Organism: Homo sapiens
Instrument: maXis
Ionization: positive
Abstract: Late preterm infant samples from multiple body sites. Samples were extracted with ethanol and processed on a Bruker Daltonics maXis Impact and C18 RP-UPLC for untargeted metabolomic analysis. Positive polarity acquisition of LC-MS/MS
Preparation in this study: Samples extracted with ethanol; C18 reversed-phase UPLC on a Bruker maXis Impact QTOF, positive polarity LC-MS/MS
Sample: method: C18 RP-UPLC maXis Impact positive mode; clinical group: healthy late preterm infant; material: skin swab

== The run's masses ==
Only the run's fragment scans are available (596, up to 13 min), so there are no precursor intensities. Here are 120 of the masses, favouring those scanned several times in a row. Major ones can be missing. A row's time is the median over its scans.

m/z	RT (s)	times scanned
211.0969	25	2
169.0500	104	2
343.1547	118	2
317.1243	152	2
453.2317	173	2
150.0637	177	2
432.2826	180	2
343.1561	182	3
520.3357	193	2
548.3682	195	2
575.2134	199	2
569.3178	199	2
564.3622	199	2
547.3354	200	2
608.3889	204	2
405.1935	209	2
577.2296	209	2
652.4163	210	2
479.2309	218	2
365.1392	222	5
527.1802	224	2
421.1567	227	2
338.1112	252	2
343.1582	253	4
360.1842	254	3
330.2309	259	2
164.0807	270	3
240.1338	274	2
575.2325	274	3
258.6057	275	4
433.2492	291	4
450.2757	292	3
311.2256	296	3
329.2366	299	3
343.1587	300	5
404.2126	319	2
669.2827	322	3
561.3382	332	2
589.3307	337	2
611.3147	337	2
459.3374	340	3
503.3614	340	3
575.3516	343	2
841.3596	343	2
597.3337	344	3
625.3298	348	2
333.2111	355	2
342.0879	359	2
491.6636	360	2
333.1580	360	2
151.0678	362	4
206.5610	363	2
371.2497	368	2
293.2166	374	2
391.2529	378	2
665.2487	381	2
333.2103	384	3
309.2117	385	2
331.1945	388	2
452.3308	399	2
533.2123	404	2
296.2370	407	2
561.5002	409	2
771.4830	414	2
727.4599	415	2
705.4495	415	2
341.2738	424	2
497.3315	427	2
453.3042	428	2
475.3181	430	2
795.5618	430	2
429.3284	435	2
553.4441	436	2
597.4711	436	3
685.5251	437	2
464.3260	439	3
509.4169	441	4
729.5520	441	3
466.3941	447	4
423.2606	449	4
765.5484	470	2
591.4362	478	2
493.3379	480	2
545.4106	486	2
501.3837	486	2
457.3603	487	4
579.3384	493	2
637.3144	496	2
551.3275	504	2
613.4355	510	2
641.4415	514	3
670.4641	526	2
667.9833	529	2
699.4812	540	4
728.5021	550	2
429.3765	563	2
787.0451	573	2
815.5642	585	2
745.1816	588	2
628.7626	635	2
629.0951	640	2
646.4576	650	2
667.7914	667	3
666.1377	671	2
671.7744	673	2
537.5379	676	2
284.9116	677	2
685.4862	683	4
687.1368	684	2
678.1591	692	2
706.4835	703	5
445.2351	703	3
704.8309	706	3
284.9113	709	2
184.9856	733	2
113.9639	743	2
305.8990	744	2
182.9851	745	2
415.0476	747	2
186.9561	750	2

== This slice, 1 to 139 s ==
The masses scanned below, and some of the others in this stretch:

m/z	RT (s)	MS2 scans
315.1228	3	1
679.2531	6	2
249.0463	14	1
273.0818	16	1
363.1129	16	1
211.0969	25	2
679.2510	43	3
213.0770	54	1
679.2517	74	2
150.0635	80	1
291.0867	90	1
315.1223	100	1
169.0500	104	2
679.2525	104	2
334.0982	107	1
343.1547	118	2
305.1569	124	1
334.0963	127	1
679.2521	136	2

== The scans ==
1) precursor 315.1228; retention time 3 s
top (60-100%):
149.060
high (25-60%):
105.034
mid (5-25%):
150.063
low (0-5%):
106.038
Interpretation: Tentatively Diethylene glycol dibenzoate, O=C(OCCOCCOC(=O)c1ccccc1)c1ccccc1 (C18H18O5, [M+H]+). Estimated probability 0.56.
Peaks:
149.060 = C9H9O2+
105.034 = C7H5O+
Possible structures for C18H18O5 [M+H]+ (probability):
Diethylene glycol dibenzoate, O=C(OCCOCCOC(=O)c1ccccc1)c1ccccc1: 0.56
not listed: 0.44

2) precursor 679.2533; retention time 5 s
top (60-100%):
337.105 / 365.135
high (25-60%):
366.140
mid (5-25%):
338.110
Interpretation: Tentative formulas, best first: C40H39O10+, score 0.14. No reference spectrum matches.

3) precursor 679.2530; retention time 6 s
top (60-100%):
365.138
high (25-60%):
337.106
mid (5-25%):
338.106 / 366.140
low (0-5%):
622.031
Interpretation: Tentative formulas, best first: C33H43O15+, score 0.08. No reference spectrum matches.

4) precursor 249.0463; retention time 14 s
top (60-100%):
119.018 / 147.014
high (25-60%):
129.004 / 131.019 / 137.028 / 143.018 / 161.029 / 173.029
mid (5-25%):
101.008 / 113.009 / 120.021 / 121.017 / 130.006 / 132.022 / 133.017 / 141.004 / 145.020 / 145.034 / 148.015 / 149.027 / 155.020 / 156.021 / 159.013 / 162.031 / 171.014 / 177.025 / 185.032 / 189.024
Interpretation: Probably not a sample metabolite as such: calcium adduct ion, CaC11H14N2Cl+. Estimated probability 0.58.

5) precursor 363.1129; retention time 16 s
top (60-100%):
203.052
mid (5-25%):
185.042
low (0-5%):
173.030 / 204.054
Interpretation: Tentative formulas, best first: C16H19N4O4S+, score 0.28. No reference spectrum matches.

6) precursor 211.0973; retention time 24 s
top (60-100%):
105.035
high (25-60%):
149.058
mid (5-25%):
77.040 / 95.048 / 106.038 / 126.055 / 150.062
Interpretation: Likely 2-(2-Hydroxyethoxy)ethyl benzoate, O=C(OCCOCCO)c1ccccc1 (C11H14O4, [M+H]+). Estimated probability 0.75. Likely class: Benzene and substituted derivatives.
Peaks:
149.058 = C9H9O2+ (piece *CCOC(=O)c1ccccc1)
105.035 = C7H5O+ benzoyl
95.048 = C6H7O+
77.040 = C6H5+ phenyl
Possible structures for C11H14O4 [M+H]+ (probability):
2-(2-Hydroxyethoxy)ethyl benzoate, O=C(OCCOCCO)c1ccccc1: 0.75
not listed: 0.25

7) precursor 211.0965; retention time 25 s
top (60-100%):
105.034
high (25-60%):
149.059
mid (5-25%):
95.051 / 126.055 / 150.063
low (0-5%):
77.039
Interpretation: Likely 2-(2-Hydroxyethoxy)ethyl benzoate, O=C(OCCOCCO)c1ccccc1 (C11H14O4, [M+H]+). Estimated probability 0.71. Likely class: Benzene and substituted derivatives. A better scan would help confirm this.
Peaks:
149.059 = C9H9O2+ (piece *CCOC(=O)c1ccccc1)
105.034 = C7H5O+ benzoyl
95.051 = C6H7O+
77.039 = C6H5+ phenyl
Possible structures for C11H14O4 [M+H]+ (probability):
2-(2-Hydroxyethoxy)ethyl benzoate, O=C(OCCOCCO)c1ccccc1: 0.71
not listed: 0.29

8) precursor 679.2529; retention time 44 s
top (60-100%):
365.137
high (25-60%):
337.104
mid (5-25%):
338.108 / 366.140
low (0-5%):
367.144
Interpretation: Tentative formulas, best first: C40H39O10+, score 0.12. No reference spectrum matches.

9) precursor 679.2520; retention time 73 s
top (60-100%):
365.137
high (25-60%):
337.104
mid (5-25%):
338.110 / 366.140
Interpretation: Tentative formulas, best first: C40H39O10+, score 0.12. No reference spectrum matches.

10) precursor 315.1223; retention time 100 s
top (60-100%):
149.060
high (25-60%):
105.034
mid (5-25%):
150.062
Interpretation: Tentatively Diethylene glycol dibenzoate, O=C(OCCOCCOC(=O)c1ccccc1)c1ccccc1 (C18H18O5, [M+H]+). Estimated probability 0.56.
Peaks:
149.060 = C9H9O2+
105.034 = C7H5O+
Possible structures for C18H18O5 [M+H]+ (probability):
Diethylene glycol dibenzoate, O=C(OCCOCCOC(=O)c1ccccc1)c1ccccc1: 0.56
not listed: 0.44

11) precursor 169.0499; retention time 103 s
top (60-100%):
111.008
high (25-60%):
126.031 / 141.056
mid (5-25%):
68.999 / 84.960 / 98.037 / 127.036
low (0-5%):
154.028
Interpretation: Tentatively 2,6-Dimethoxyquinone, COC1=CC(=O)C=C(OC)C1=O (C8H8O4, [M+H]+). Estimated probability 0.60.
Peaks:
141.056 = C7H9O3+
111.008 = C5H3O3+
68.999 = C3HO2+
Possible structures for C8H8O4 [M+H]+ (probability):
2,6-Dimethoxyquinone, COC1=CC(=O)C=C(OC)C1=O: 0.60
2,5-Dimethoxy-1,4-benzoquinone, COC1=CC(=O)C(OC)=CC1=O: 0.14
4,5-dimethoxycyclohexa-3,5-diene-1,2-dione, COC1=CC(=O)C(=O)C=C1OC: 0.05
3,5-dimethoxycyclohexa-3,5-diene-1,2-dione, COC1=CC(=O)C(=O)C(OC)=C1: 0.04
not listed: 0.17

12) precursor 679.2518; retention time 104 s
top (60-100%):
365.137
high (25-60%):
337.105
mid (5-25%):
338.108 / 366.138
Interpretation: Tentative formulas, best first: C40H39O10+, score 0.14. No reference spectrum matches.

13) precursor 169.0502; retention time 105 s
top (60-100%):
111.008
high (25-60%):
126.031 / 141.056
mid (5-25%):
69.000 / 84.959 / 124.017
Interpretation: Tentatively 2,6-Dimethoxyquinone, COC1=CC(=O)C=C(OC)C1=O (C8H8O4, [M+H]+). Estimated probability 0.60. Likely class: Organooxygen compounds.
Peaks:
141.056 = C7H9O3+
111.008 = C5H3O3+
Possible structures for C8H8O4 [M+H]+ (probability):
2,6-Dimethoxyquinone, COC1=CC(=O)C=C(OC)C1=O: 0.60
2,5-Dimethoxy-1,4-benzoquinone, COC1=CC(=O)C(OC)=CC1=O: 0.14
4,5-dimethoxycyclohexa-3,5-diene-1,2-dione, COC1=CC(=O)C(=O)C=C1OC: 0.05
3,5-dimethoxycyclohexa-3,5-diene-1,2-dione, COC1=CC(=O)C(=O)C(OC)=C1: 0.04
not listed: 0.17

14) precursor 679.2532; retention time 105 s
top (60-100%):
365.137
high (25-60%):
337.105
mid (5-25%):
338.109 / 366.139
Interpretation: Tentative formulas, best first: C40H39O10+, score 0.14. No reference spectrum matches.

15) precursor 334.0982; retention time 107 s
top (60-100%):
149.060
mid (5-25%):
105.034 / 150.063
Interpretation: No formula scored well. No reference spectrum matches.

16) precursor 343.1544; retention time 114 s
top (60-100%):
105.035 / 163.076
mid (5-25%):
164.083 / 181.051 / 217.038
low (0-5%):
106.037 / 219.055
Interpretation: Tentatively Di(propylene glycol) dibenzoate, CC(COCC(C)OC(=O)c1ccccc1)OC(=O)c1ccccc1 (C20H22O5, [M+H]+). Estimated probability 0.61. Likely class: Benzene and substituted derivatives.
Peaks:
181.051 = C9H9O4+
163.076 = C10H11O2+
105.035 = C7H5O+
Possible structures for C20H22O5 [M+H]+ (probability):
Di(propylene glycol) dibenzoate, CC(COCC(C)OC(=O)c1ccccc1)OC(=O)c1ccccc1: 0.61
2-(2-benzoyloxypropoxy)propyl benzoate, CC(COC(=O)c1ccccc1)OCC(C)OC(=O)c1ccccc1: 0.11
3-(3-benzoyloxypropoxy)propyl benzoate, O=C(OCCCOCCCOC(=O)c1ccccc1)c1ccccc1: 0.10
2-(1-benzoyloxypropan-2-yloxy)propyl benzoate, CC(COC(=O)c1ccccc1)OC(C)COC(=O)c1ccccc1: 0.09
not listed: 0.09

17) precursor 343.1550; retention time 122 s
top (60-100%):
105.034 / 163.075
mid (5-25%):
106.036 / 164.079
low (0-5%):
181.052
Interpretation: Tentatively Di(propylene glycol) dibenzoate, CC(COCC(C)OC(=O)c1ccccc1)OC(=O)c1ccccc1 (C20H22O5, [M+H]+). Estimated probability 0.61. Likely class: Benzene and substituted derivatives.
Peaks:
181.052 = C9H9O4+
163.075 = C10H11O2+
105.034 = C7H5O+
Possible structures for C20H22O5 [M+H]+ (probability):
Di(propylene glycol) dibenzoate, CC(COCC(C)OC(=O)c1ccccc1)OC(=O)c1ccccc1: 0.61
2-(2-benzoyloxypropoxy)propyl benzoate, CC(COC(=O)c1ccccc1)OCC(C)OC(=O)c1ccccc1: 0.11
3-(3-benzoyloxypropoxy)propyl benzoate, O=C(OCCCOCCCOC(=O)c1ccccc1)c1ccccc1: 0.10
2-(1-benzoyloxypropan-2-yloxy)propyl benzoate, CC(COC(=O)c1ccccc1)OC(C)COC(=O)c1ccccc1: 0.09
not listed: 0.09

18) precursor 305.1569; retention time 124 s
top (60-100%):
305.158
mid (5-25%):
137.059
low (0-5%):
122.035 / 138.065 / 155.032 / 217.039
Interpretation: Likely Hexaethylene glycol, OCCOCCOCCOCCOCCOCCO (C12H26O7, [M+Na]+). This ion alone may not settle the call. Estimated probability 0.78.

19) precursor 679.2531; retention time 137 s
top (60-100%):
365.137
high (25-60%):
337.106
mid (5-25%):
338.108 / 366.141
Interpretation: Tentative formulas, best first: C40H39O10+, score 0.14. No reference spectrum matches.

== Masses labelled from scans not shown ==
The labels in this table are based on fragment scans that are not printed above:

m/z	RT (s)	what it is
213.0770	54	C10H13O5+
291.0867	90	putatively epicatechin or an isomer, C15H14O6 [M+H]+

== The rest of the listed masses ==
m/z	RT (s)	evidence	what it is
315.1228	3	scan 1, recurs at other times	tentatively Diethylene glycol dibenzoate, C18H18O5 [M+H]+, usually a lab contaminant (perhaps background, or a peak's tail)
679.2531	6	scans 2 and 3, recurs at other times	no label (perhaps background, or a peak's tail)
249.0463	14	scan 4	probably a calcium adduct ion
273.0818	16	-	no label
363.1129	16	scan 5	no label
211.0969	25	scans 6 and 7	likely 2-(2-Hydroxyethoxy)ethyl benzoate, C11H14O4 [M+H]+, usually a lab contaminant
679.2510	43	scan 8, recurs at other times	no label (perhaps background, or a peak's tail)
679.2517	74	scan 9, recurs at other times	no label (perhaps background, or a peak's tail)
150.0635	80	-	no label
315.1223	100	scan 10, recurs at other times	tentatively Diethylene glycol dibenzoate, C18H18O5 [M+H]+, usually a lab contaminant (perhaps background, or a peak's tail)
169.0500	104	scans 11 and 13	tentatively 2,6-Dimethoxyquinone, C8H8O4 [M+H]+
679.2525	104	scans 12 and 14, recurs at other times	no label (perhaps background, or a peak's tail)
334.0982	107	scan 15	no label
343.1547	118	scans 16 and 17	tentatively Di(propylene glycol) dibenzoate, C20H22O5 [M+H]+, usually a lab contaminant
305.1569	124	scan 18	likely Hexaethylene glycol, C12H26O7 [M+Na]+, usually a lab contaminant
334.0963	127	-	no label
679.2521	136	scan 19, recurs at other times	no label (perhaps background, or a peak's tail)